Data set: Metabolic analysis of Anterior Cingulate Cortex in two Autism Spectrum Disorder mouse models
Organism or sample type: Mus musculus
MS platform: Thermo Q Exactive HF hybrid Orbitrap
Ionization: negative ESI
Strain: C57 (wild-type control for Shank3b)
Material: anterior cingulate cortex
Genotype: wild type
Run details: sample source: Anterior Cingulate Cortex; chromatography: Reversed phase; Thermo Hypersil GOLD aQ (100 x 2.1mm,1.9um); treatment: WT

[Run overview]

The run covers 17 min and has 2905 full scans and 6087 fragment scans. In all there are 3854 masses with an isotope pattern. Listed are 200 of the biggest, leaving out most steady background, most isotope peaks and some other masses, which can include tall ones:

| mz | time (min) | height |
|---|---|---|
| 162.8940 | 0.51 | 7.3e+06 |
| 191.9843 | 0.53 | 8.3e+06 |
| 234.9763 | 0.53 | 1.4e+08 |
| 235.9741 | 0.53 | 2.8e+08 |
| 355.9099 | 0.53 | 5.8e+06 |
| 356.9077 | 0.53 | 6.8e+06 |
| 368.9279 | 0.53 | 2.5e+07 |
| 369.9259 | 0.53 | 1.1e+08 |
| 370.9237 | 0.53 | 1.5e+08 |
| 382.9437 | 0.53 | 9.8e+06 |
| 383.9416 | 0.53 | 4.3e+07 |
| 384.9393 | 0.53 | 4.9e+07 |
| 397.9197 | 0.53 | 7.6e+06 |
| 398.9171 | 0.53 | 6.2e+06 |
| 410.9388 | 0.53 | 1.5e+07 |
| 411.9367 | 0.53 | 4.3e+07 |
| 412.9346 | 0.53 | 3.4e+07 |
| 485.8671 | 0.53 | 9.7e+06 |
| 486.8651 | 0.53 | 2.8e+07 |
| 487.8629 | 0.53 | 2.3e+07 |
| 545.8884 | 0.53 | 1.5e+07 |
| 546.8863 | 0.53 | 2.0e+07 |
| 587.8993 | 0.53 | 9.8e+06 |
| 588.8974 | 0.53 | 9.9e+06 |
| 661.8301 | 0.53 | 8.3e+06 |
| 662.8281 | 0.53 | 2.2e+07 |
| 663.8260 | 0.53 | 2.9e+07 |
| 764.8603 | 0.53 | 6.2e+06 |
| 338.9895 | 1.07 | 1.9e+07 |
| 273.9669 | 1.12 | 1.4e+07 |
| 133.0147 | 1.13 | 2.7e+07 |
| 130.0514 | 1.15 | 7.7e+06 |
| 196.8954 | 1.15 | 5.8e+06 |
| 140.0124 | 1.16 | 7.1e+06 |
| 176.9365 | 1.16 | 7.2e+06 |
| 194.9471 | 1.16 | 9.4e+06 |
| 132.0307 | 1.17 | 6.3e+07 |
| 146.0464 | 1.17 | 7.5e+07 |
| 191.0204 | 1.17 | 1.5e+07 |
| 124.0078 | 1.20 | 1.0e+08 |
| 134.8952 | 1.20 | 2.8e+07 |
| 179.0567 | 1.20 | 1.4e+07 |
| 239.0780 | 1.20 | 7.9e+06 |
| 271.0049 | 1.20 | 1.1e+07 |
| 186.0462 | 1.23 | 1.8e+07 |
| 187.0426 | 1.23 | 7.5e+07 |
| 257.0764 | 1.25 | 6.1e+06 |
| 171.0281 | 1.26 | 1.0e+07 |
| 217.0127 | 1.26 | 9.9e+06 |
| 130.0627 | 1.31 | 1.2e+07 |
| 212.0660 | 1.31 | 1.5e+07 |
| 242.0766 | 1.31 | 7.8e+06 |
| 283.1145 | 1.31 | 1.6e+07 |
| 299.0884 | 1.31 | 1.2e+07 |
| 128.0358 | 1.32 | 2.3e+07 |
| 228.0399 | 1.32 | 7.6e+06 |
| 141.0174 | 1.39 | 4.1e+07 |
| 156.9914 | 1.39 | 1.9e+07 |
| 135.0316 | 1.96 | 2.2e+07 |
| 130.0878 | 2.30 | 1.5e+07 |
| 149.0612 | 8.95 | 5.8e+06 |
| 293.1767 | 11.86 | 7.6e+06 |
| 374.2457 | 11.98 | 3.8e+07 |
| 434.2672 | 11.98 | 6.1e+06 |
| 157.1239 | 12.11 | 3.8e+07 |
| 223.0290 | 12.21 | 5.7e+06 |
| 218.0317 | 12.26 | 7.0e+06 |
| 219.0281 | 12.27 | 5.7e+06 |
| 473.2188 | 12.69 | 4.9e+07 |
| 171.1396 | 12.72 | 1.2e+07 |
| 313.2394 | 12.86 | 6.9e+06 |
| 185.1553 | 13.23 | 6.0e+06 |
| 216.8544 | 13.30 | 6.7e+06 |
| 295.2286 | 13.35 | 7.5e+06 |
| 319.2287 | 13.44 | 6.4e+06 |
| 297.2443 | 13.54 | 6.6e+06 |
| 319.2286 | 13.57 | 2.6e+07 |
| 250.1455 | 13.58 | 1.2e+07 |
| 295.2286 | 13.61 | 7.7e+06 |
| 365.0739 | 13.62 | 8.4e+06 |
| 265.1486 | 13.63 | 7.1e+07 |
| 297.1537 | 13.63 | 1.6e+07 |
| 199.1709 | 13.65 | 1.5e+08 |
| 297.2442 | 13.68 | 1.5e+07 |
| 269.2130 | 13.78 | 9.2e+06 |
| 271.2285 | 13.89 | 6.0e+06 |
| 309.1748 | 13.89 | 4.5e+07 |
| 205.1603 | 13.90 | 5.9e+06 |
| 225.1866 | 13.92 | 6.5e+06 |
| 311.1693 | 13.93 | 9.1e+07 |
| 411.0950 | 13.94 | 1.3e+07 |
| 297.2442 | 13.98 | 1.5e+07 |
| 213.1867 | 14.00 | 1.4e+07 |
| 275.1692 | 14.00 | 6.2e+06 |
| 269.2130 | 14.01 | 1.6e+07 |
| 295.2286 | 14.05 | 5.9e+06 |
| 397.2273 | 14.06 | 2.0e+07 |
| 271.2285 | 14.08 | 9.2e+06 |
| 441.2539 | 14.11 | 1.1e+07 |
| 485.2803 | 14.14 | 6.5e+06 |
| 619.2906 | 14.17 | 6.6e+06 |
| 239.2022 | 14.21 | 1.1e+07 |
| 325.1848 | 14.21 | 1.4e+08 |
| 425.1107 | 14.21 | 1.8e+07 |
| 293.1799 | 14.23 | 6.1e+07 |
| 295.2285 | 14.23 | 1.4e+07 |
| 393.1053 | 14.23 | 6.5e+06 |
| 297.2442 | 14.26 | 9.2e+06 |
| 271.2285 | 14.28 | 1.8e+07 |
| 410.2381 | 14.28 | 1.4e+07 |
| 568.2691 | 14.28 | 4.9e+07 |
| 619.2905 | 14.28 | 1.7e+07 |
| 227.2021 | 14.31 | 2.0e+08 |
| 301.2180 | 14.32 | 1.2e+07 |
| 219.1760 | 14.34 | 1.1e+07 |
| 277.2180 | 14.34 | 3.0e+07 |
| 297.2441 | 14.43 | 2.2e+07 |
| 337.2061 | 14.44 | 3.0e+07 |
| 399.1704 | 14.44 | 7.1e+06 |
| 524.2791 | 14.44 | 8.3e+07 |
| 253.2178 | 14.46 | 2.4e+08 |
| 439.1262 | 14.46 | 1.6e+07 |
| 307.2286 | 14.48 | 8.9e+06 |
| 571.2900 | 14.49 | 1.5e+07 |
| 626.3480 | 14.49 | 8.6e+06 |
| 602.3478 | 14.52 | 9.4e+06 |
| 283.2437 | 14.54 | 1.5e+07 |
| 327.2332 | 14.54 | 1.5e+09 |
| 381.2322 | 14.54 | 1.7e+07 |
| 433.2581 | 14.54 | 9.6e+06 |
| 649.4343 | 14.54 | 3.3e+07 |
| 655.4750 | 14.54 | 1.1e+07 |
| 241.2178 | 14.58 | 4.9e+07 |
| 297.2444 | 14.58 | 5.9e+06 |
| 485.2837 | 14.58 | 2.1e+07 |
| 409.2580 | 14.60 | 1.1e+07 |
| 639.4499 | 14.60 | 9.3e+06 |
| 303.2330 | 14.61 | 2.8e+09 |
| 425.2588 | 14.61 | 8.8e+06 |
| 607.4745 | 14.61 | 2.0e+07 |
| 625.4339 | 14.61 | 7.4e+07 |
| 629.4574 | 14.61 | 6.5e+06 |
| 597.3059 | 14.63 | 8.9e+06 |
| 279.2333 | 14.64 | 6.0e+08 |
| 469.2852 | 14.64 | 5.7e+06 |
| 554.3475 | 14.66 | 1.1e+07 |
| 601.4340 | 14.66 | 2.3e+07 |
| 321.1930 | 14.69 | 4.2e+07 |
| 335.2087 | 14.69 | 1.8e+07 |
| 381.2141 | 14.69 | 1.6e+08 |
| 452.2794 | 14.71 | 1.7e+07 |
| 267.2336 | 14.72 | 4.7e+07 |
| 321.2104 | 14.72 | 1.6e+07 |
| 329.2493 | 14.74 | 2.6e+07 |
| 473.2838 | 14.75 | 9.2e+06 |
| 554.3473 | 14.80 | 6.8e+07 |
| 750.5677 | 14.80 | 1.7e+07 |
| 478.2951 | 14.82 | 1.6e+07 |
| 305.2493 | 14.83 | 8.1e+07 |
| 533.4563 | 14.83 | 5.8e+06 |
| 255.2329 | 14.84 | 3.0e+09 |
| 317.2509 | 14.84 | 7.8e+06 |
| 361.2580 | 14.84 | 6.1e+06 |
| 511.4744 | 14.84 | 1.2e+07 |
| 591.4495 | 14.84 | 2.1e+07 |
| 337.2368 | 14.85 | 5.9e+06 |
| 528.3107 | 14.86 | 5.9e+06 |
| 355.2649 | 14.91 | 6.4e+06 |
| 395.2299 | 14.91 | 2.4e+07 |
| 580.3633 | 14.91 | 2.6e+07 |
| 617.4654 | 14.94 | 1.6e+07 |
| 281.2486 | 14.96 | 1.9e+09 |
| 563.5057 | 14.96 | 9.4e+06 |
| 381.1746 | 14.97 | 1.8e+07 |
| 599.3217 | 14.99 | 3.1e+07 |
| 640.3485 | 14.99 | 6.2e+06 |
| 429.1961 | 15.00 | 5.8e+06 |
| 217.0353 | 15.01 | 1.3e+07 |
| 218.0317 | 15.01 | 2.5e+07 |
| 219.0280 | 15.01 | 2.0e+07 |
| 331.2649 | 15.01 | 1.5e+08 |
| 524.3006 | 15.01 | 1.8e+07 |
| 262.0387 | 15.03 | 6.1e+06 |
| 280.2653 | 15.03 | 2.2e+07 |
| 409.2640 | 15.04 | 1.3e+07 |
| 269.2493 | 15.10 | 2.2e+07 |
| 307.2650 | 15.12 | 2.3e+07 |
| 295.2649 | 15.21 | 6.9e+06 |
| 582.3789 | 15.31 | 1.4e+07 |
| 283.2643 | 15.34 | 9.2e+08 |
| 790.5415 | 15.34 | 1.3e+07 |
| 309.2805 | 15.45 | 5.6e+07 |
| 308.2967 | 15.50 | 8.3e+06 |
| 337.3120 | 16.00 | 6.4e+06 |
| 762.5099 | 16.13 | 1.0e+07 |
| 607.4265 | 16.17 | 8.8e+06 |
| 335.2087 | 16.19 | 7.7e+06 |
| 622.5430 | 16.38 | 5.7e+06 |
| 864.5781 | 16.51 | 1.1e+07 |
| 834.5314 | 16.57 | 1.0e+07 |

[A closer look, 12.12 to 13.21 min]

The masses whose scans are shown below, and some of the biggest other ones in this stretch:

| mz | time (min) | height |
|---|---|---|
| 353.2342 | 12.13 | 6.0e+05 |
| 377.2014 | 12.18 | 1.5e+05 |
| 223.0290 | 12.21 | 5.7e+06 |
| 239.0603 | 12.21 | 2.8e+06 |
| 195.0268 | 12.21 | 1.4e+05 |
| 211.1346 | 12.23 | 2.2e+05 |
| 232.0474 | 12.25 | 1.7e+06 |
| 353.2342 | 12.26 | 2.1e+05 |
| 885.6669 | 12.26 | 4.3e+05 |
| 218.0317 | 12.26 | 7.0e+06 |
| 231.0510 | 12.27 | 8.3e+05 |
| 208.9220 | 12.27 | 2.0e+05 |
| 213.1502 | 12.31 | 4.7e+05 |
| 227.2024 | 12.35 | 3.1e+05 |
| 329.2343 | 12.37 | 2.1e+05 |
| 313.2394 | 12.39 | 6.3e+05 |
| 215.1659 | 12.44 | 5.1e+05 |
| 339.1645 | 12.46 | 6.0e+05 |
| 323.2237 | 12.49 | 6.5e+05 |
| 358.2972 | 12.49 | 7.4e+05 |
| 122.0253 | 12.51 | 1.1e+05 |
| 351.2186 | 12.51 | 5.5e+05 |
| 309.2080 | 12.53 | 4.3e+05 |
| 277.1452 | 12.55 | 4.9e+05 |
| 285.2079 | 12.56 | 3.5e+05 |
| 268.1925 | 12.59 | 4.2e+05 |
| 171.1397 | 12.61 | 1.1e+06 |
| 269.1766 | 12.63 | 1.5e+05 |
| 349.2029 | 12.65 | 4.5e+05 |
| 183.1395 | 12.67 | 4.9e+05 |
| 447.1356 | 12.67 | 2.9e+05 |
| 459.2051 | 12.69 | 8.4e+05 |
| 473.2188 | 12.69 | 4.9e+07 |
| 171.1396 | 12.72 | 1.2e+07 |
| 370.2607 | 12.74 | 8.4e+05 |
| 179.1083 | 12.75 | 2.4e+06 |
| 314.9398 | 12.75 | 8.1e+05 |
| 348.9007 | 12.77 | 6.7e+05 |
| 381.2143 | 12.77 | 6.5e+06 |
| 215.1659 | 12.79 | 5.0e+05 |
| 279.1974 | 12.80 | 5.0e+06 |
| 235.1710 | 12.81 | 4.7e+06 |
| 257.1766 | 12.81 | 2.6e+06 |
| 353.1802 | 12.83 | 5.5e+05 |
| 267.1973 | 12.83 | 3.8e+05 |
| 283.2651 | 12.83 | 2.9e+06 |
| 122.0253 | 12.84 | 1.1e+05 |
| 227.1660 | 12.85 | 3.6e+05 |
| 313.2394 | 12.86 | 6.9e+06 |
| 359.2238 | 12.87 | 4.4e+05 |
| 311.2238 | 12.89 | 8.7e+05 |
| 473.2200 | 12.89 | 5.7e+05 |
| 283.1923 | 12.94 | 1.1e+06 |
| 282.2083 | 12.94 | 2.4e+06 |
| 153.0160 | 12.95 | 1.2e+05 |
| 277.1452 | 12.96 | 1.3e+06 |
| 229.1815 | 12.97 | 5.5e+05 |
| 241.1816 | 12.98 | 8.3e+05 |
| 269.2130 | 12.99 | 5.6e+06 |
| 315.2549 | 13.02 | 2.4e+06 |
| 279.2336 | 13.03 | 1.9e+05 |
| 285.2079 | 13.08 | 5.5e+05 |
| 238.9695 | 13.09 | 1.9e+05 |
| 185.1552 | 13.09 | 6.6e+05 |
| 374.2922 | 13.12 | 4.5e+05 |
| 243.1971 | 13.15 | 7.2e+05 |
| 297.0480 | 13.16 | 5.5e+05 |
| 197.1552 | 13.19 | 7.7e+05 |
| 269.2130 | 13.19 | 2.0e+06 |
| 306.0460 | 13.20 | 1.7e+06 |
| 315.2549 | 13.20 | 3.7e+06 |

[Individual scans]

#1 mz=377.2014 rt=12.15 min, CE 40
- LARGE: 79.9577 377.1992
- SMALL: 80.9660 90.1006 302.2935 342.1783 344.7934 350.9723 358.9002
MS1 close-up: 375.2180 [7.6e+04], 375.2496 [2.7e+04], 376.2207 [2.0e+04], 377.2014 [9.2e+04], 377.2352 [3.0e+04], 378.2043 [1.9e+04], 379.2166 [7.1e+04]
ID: Ion formula C18H33O6S-; adduct and structure open. This scan alone may not settle the call.

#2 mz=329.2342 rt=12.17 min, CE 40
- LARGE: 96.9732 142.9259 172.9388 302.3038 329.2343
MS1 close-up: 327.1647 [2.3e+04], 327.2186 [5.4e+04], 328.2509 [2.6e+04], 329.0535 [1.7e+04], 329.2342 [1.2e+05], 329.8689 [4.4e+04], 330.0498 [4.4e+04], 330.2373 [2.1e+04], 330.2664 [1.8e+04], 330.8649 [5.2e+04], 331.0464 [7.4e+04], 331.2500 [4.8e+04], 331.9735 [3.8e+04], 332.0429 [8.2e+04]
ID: Ion formula probably C18H33O5-. Some main peaks are unassigned, so the spectrum may be mixed.

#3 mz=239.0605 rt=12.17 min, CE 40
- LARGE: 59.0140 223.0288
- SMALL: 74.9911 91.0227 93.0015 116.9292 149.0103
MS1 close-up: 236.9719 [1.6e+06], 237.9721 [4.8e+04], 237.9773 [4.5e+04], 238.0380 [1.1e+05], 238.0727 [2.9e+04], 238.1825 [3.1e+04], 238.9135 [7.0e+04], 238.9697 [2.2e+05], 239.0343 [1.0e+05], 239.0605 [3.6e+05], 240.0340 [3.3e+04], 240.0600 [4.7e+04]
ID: Ranked ion formulas (unconfirmed): C8H15O6S-, score 0.63. The first would be C8H16O6S as [M-H]-. Under C8H15O6S-: fragments: 223.0288 C7H11O6S-, 149.0103 C4H5O6-, 93.0015 C2H5O2S-, 91.0227 C3H7OS-, 74.9911 C2H3OS-, 59.0140 C2H3O2-. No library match. The spectrum may be mixed.

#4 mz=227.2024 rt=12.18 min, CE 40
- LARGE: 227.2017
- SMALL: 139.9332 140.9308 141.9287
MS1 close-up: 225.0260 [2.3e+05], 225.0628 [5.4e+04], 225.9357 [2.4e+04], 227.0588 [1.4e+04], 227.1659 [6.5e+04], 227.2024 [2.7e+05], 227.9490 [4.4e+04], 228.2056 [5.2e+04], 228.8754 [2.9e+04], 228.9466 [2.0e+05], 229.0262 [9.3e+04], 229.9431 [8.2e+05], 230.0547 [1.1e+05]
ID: Ion formula probably C14H27O2-.

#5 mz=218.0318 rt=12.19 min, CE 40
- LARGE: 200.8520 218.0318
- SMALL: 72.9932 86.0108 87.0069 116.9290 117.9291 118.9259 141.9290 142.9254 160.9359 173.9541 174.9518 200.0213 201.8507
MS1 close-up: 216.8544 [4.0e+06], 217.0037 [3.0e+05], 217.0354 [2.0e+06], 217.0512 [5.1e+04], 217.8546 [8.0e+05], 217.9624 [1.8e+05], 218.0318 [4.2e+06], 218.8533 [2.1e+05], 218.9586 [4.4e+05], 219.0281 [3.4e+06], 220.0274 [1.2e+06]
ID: Likely inorganic or metal-containing ion. (p = 0.80)

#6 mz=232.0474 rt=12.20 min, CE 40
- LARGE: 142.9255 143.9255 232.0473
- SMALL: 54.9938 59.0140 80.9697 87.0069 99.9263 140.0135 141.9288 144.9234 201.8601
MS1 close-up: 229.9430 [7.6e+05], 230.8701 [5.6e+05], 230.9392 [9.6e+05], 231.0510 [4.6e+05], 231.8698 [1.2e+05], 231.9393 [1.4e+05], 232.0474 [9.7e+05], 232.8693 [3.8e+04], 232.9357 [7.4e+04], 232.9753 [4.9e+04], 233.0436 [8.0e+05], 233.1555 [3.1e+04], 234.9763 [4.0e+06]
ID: Likely inorganic or metal-containing ion. (p = 0.80)

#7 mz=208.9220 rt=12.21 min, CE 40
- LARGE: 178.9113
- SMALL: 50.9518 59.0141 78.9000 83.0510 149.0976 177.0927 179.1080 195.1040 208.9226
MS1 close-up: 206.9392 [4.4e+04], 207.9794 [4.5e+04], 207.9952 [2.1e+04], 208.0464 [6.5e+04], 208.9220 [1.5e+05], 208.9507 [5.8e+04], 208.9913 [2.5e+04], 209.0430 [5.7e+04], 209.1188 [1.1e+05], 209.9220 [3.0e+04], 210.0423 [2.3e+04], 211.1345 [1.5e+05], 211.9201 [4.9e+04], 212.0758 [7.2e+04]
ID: Likely inorganic or metal-containing ion. This scan alone may not settle the call. (p = 0.78) The spectrum may be mixed.

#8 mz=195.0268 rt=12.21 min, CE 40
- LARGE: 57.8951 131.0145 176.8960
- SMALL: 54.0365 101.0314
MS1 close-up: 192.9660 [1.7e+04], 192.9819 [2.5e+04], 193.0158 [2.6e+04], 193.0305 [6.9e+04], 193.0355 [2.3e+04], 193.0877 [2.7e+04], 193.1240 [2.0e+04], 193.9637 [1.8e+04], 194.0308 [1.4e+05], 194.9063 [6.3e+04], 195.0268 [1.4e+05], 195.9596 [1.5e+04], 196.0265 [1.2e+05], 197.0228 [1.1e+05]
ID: Likely inorganic or metal-containing ion. This scan alone may not settle the call. (p = 0.78)

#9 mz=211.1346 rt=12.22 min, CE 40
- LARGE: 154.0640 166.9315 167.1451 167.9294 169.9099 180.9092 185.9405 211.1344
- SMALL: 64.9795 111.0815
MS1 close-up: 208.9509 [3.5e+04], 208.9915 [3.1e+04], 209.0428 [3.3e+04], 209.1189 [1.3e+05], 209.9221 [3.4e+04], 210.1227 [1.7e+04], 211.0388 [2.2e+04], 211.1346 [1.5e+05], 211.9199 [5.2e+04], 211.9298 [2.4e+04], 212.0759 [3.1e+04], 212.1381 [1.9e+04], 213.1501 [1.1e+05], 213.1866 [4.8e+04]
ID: C12H19O3-; most likely C12H20O3 as [M-H]-. No structure assigned. (p = 0.97).
Annotated peaks: m/z 111.0815 C7H11O- (loss of C5H8O2); m/z 154.0640 C8H10O3-•; m/z 167.1451 C11H19O- (loss of CO2); m/z 211.1344 C12H19O3- precursor
Ranked candidates for C12H20O3 [M-H]-: 3,3-dibutyloxolane-2,5-dione, CCCCC1(CCCC)CC(=O)OC1=O (9%); 3,4-ditert-butyloxolane-2,5-dione, CC(C)(C)C1C(=O)OC(=O)C1C(C)(C)C (6%); 3,3-bis(2-methylpropyl)oxolane-2,5-dione, CC(C)CC1(CC(C)C)CC(=O)OC1=O (5%); something else (80%)

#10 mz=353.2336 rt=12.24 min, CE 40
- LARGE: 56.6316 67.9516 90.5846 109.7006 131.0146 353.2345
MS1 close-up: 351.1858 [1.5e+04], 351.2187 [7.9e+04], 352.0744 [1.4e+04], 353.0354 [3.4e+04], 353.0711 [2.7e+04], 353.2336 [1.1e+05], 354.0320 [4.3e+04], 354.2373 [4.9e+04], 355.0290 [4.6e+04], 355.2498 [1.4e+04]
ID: Ion formula probably C20H33O5-. This scan alone may not settle the call.

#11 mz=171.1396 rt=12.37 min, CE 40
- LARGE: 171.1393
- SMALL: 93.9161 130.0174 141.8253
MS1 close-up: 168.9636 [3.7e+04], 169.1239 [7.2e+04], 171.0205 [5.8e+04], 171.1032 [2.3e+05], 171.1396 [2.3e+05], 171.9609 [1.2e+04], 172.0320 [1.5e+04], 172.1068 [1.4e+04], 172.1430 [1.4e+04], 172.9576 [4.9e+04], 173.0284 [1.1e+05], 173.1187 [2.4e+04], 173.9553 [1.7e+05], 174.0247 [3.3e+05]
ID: Ion formula probably C10H19O2-. The spectrum may be mixed.

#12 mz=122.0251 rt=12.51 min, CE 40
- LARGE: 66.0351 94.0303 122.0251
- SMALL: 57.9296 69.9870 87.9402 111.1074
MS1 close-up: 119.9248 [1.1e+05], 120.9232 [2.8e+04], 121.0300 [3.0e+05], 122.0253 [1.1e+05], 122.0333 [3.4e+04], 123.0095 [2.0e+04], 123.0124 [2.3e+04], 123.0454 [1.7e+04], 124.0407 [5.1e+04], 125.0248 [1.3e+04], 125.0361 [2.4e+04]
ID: C6H4NO2-; most likely C6H5NO2 as [M-H]-. No structure assigned. (p = 0.96).
Annotated peaks: m/z 66.0351 C4H4N- (loss of C2O2); m/z 94.0303 C5H4NO- (loss of CO); m/z 122.0251 C6H4NO2- precursor

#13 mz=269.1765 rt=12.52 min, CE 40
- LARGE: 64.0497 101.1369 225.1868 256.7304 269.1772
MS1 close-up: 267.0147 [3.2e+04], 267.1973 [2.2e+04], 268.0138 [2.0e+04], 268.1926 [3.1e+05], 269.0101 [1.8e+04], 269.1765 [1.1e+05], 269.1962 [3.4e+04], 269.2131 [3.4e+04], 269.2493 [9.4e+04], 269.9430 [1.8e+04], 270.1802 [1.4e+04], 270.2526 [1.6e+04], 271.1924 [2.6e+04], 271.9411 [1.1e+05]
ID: Ion formula probably C15H25O4-. The spectrum may be mixed.

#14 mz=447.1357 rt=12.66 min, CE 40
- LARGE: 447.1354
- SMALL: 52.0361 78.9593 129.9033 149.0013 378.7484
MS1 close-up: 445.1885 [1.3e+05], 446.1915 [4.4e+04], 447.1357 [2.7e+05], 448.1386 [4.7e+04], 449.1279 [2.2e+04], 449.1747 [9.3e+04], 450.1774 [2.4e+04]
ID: Ranked ion formulas (unconfirmed): C19H29O8P2-, score 0.53. The first would be C19H30O8P2 as [M-H]-. Under C19H29O8P2-: assigned product ions: 149.0013 C4H6O4P-, 78.9593 O3P-. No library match.

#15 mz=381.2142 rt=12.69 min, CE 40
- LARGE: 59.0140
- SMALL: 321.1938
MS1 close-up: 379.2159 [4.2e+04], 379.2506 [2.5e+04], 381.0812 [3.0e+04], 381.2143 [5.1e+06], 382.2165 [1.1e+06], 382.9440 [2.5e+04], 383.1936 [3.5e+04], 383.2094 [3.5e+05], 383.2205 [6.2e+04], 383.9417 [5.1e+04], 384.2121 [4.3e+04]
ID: Level 4: C17H33O9-.
Annotated peaks: m/z 59.0140 C2H3O2-; m/z 321.1938 C15H29O7- (loss of C2H4O2)

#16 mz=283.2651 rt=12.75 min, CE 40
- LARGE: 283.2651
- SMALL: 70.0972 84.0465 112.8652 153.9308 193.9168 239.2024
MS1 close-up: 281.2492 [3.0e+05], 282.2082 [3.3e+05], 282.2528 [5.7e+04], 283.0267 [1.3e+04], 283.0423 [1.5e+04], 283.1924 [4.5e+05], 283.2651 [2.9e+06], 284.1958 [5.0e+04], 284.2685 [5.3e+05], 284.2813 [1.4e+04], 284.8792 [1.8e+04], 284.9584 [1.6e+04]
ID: Ion formula C18H35O2-; adduct and structure open. (p = 0.94).
Annotated peaks: m/z 239.2024 C15H27O2- (loss of C3H8); m/z 283.2651 C18H35O2- precursor

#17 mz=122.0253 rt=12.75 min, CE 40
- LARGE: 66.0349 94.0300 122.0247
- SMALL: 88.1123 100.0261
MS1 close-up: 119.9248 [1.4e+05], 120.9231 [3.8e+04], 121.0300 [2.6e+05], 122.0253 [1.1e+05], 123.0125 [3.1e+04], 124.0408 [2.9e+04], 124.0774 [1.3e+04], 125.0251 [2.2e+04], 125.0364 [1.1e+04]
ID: C6H4NO2-; most likely C6H5NO2 as [M-H]-. No structure assigned. (p = 0.91).
Annotated peaks: m/z 66.0349 C4H4N- (loss of C2O2); m/z 94.0300 C5H4NO- (loss of CO); m/z 122.0247 C6H4NO2- precursor

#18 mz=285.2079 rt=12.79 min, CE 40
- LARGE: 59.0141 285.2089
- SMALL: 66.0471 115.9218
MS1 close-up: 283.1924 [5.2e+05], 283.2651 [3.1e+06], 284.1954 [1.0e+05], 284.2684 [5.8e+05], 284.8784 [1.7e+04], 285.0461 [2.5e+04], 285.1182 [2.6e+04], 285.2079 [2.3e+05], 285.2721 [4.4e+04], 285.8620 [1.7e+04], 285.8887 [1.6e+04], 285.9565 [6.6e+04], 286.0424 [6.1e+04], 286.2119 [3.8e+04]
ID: Ion formula C16H29O4-; adduct and structure open. (p = 0.98).
Annotated peaks: m/z 59.0141 C2H3O2-; m/z 285.2089 C16H29O4- precursor

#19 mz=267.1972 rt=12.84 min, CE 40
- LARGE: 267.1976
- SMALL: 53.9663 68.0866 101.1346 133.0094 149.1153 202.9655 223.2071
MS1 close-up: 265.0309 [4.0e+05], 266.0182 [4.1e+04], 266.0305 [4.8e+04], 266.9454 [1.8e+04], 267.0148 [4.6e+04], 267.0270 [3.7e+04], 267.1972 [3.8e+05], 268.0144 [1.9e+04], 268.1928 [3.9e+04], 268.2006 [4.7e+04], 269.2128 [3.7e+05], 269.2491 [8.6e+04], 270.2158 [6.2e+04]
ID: Ion formula probably C16H27O3-.

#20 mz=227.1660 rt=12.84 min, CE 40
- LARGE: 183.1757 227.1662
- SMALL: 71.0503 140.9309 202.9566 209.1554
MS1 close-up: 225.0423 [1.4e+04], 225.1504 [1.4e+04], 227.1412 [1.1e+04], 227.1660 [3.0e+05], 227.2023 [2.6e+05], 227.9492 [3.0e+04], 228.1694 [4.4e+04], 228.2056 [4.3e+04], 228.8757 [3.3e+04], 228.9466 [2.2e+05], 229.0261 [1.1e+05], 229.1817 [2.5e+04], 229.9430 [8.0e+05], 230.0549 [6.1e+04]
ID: C13H23O3-; most likely C13H24O3 as [M-H]-. No structure assigned. (p = 0.97). Likely class: Fatty Acyls.
Annotated peaks: m/z 71.0503 C4H7O- (loss of C9H16O2); m/z 183.1757 C12H23O- (loss of CO2); m/z 209.1554 C13H21O2- (loss of H2O); m/z 227.1662 C13H23O3- precursor
Ranked candidates for C13H24O3 [M-H]-: 11-oxotridecanoic acid, CCC(=O)CCCCCCCCCC(=O)O (23%); 4-oxotridecanoic acid, CCCCCCCCCC(=O)CCC(=O)O (11%); 10-keto tridecanoic acid, CCCC(=O)CCCCCCCCC(=O)O (4%); 12-keto tridecanoic acid, CC(=O)CCCCCCCCCCC(=O)O (3%); something else (59%)

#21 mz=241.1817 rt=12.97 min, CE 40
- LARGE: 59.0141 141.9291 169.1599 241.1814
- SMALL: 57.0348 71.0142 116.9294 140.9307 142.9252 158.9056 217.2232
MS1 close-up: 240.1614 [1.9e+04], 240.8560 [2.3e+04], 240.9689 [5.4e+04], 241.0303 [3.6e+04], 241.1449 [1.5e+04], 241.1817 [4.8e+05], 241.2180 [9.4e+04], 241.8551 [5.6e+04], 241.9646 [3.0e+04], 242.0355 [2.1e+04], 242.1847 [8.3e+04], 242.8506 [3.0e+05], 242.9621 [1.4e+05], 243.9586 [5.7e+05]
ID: Ion formula C14H25O3-; adduct and structure open. (p = 1.00).
Annotated peaks: m/z 57.0348 C3H5O- (loss of C11H20O2); m/z 59.0141 C2H3O2- (loss of C12H22O); m/z 71.0142 C3H3O2- (loss of C11H22O); m/z 169.1599 C11H21O- (loss of C3H4O2); m/z 241.1814 C14H25O3- precursor

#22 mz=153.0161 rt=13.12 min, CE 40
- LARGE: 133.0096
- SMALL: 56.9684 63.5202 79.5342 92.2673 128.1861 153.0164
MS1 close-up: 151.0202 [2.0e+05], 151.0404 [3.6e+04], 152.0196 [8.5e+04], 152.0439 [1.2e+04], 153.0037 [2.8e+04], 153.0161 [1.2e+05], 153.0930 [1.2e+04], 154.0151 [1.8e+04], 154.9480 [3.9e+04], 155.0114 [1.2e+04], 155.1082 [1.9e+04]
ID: C8H3F2O-; most likely C8H4F2O as [M-H]-. No structure assigned. This scan alone may not settle the call. (p = 0.70)

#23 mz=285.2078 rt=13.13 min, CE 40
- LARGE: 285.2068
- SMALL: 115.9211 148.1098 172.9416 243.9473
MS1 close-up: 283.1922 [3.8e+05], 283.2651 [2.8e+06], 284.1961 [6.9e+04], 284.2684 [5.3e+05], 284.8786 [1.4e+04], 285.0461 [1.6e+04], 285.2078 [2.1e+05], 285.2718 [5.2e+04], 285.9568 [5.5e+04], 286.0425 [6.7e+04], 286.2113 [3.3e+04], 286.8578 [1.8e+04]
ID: Ion formula probably C16H29O4-.

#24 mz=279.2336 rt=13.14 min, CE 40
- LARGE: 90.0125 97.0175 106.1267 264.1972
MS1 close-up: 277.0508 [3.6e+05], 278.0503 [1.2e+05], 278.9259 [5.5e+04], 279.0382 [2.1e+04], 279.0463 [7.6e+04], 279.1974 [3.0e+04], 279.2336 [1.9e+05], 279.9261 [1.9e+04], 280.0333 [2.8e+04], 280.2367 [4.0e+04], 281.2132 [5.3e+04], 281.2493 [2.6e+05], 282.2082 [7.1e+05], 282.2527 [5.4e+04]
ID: Ion formula probably C18H31O2-. This scan alone may not settle the call. Some main peaks are unassigned, so the spectrum may be mixed. The spectrum may be mixed.

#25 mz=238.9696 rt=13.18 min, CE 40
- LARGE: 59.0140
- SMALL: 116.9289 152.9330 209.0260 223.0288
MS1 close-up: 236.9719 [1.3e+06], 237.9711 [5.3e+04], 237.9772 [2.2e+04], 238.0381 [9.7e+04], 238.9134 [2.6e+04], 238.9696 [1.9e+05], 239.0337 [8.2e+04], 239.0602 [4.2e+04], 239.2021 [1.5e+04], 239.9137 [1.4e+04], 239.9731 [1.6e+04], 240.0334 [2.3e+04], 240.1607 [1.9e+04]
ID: Ranked ion formulas (unconfirmed): C6H7O6S2-, score 0.48. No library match.

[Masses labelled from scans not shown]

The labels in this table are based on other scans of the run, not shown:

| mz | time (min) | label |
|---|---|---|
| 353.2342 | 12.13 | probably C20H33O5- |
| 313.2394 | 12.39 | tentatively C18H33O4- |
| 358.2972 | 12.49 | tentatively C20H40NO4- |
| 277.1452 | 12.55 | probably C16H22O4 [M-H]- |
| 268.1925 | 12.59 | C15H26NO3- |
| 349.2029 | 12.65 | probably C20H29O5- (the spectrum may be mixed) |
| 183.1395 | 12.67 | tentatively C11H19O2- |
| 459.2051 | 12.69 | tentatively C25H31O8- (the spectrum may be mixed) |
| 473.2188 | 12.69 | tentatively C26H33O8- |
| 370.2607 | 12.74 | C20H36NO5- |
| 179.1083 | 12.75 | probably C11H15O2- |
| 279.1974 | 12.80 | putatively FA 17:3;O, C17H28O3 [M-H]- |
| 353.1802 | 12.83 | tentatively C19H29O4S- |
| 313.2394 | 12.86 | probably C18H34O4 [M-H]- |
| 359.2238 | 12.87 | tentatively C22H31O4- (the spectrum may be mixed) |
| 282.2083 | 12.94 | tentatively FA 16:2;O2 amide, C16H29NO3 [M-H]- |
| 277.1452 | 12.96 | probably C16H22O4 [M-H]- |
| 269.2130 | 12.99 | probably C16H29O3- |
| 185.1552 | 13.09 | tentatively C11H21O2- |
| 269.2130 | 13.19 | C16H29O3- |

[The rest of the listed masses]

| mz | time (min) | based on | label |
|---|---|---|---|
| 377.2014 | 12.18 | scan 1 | probably C18H33O6S- |
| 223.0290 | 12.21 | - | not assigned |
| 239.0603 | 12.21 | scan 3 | not assigned |
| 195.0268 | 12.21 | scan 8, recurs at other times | probably an inorganic or metal-containing ion (perhaps background, or a peak's tail) |
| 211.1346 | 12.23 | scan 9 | probably C12H20O3 [M-H]- |
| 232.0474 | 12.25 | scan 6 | probably an inorganic or metal-containing ion |
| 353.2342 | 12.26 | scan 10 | tentatively C20H33O5- |
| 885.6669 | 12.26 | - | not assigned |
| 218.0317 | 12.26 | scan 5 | probably an inorganic or metal-containing ion |
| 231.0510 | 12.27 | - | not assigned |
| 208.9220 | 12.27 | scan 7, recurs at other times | probably an inorganic or metal-containing ion (perhaps background, or a peak's tail) |
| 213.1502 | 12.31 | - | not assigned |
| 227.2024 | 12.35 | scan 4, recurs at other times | tentatively C14H27O2- (perhaps background, or a peak's tail) |
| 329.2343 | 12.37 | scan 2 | tentatively C18H33O5- (the spectrum may be mixed) |
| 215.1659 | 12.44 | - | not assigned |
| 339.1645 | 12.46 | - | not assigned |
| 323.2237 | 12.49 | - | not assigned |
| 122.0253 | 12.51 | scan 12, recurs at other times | probably C6H5NO2 [M-H]- (perhaps background, or a peak's tail) |
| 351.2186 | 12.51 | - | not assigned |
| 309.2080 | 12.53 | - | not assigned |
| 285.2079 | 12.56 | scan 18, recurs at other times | C16H29O4- (perhaps background, or a peak's tail) |
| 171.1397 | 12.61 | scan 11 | tentatively C10H19O2- (the spectrum may be mixed) |
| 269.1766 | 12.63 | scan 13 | tentatively C15H25O4- (the spectrum may be mixed) |
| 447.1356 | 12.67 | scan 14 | not assigned |
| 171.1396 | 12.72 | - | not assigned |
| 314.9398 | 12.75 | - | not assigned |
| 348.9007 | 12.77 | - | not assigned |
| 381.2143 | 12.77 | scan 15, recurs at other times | C17H33O9- (perhaps background, or a peak's tail) |
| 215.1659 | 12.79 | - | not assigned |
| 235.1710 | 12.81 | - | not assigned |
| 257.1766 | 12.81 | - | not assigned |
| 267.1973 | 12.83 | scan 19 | tentatively C16H27O3- |
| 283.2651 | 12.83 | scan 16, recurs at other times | C18H35O2- (perhaps background, or a peak's tail) |
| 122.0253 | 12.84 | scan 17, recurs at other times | probably C6H5NO2 [M-H]- (perhaps background, or a peak's tail) |
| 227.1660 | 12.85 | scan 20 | probably C13H24O3 [M-H]- |
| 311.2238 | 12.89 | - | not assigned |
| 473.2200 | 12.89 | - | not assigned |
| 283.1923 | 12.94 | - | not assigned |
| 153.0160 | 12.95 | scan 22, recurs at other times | probably C8H4F2O [M-H]- (perhaps background, or a peak's tail) |
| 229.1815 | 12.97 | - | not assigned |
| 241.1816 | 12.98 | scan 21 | C14H25O3- |
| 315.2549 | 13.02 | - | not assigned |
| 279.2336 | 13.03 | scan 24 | tentatively C18H31O2- (the spectrum may be mixed) |
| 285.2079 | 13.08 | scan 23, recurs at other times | tentatively C16H29O4- (perhaps background, or a peak's tail) |
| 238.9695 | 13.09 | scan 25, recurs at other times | not assigned (perhaps background, or a peak's tail) |
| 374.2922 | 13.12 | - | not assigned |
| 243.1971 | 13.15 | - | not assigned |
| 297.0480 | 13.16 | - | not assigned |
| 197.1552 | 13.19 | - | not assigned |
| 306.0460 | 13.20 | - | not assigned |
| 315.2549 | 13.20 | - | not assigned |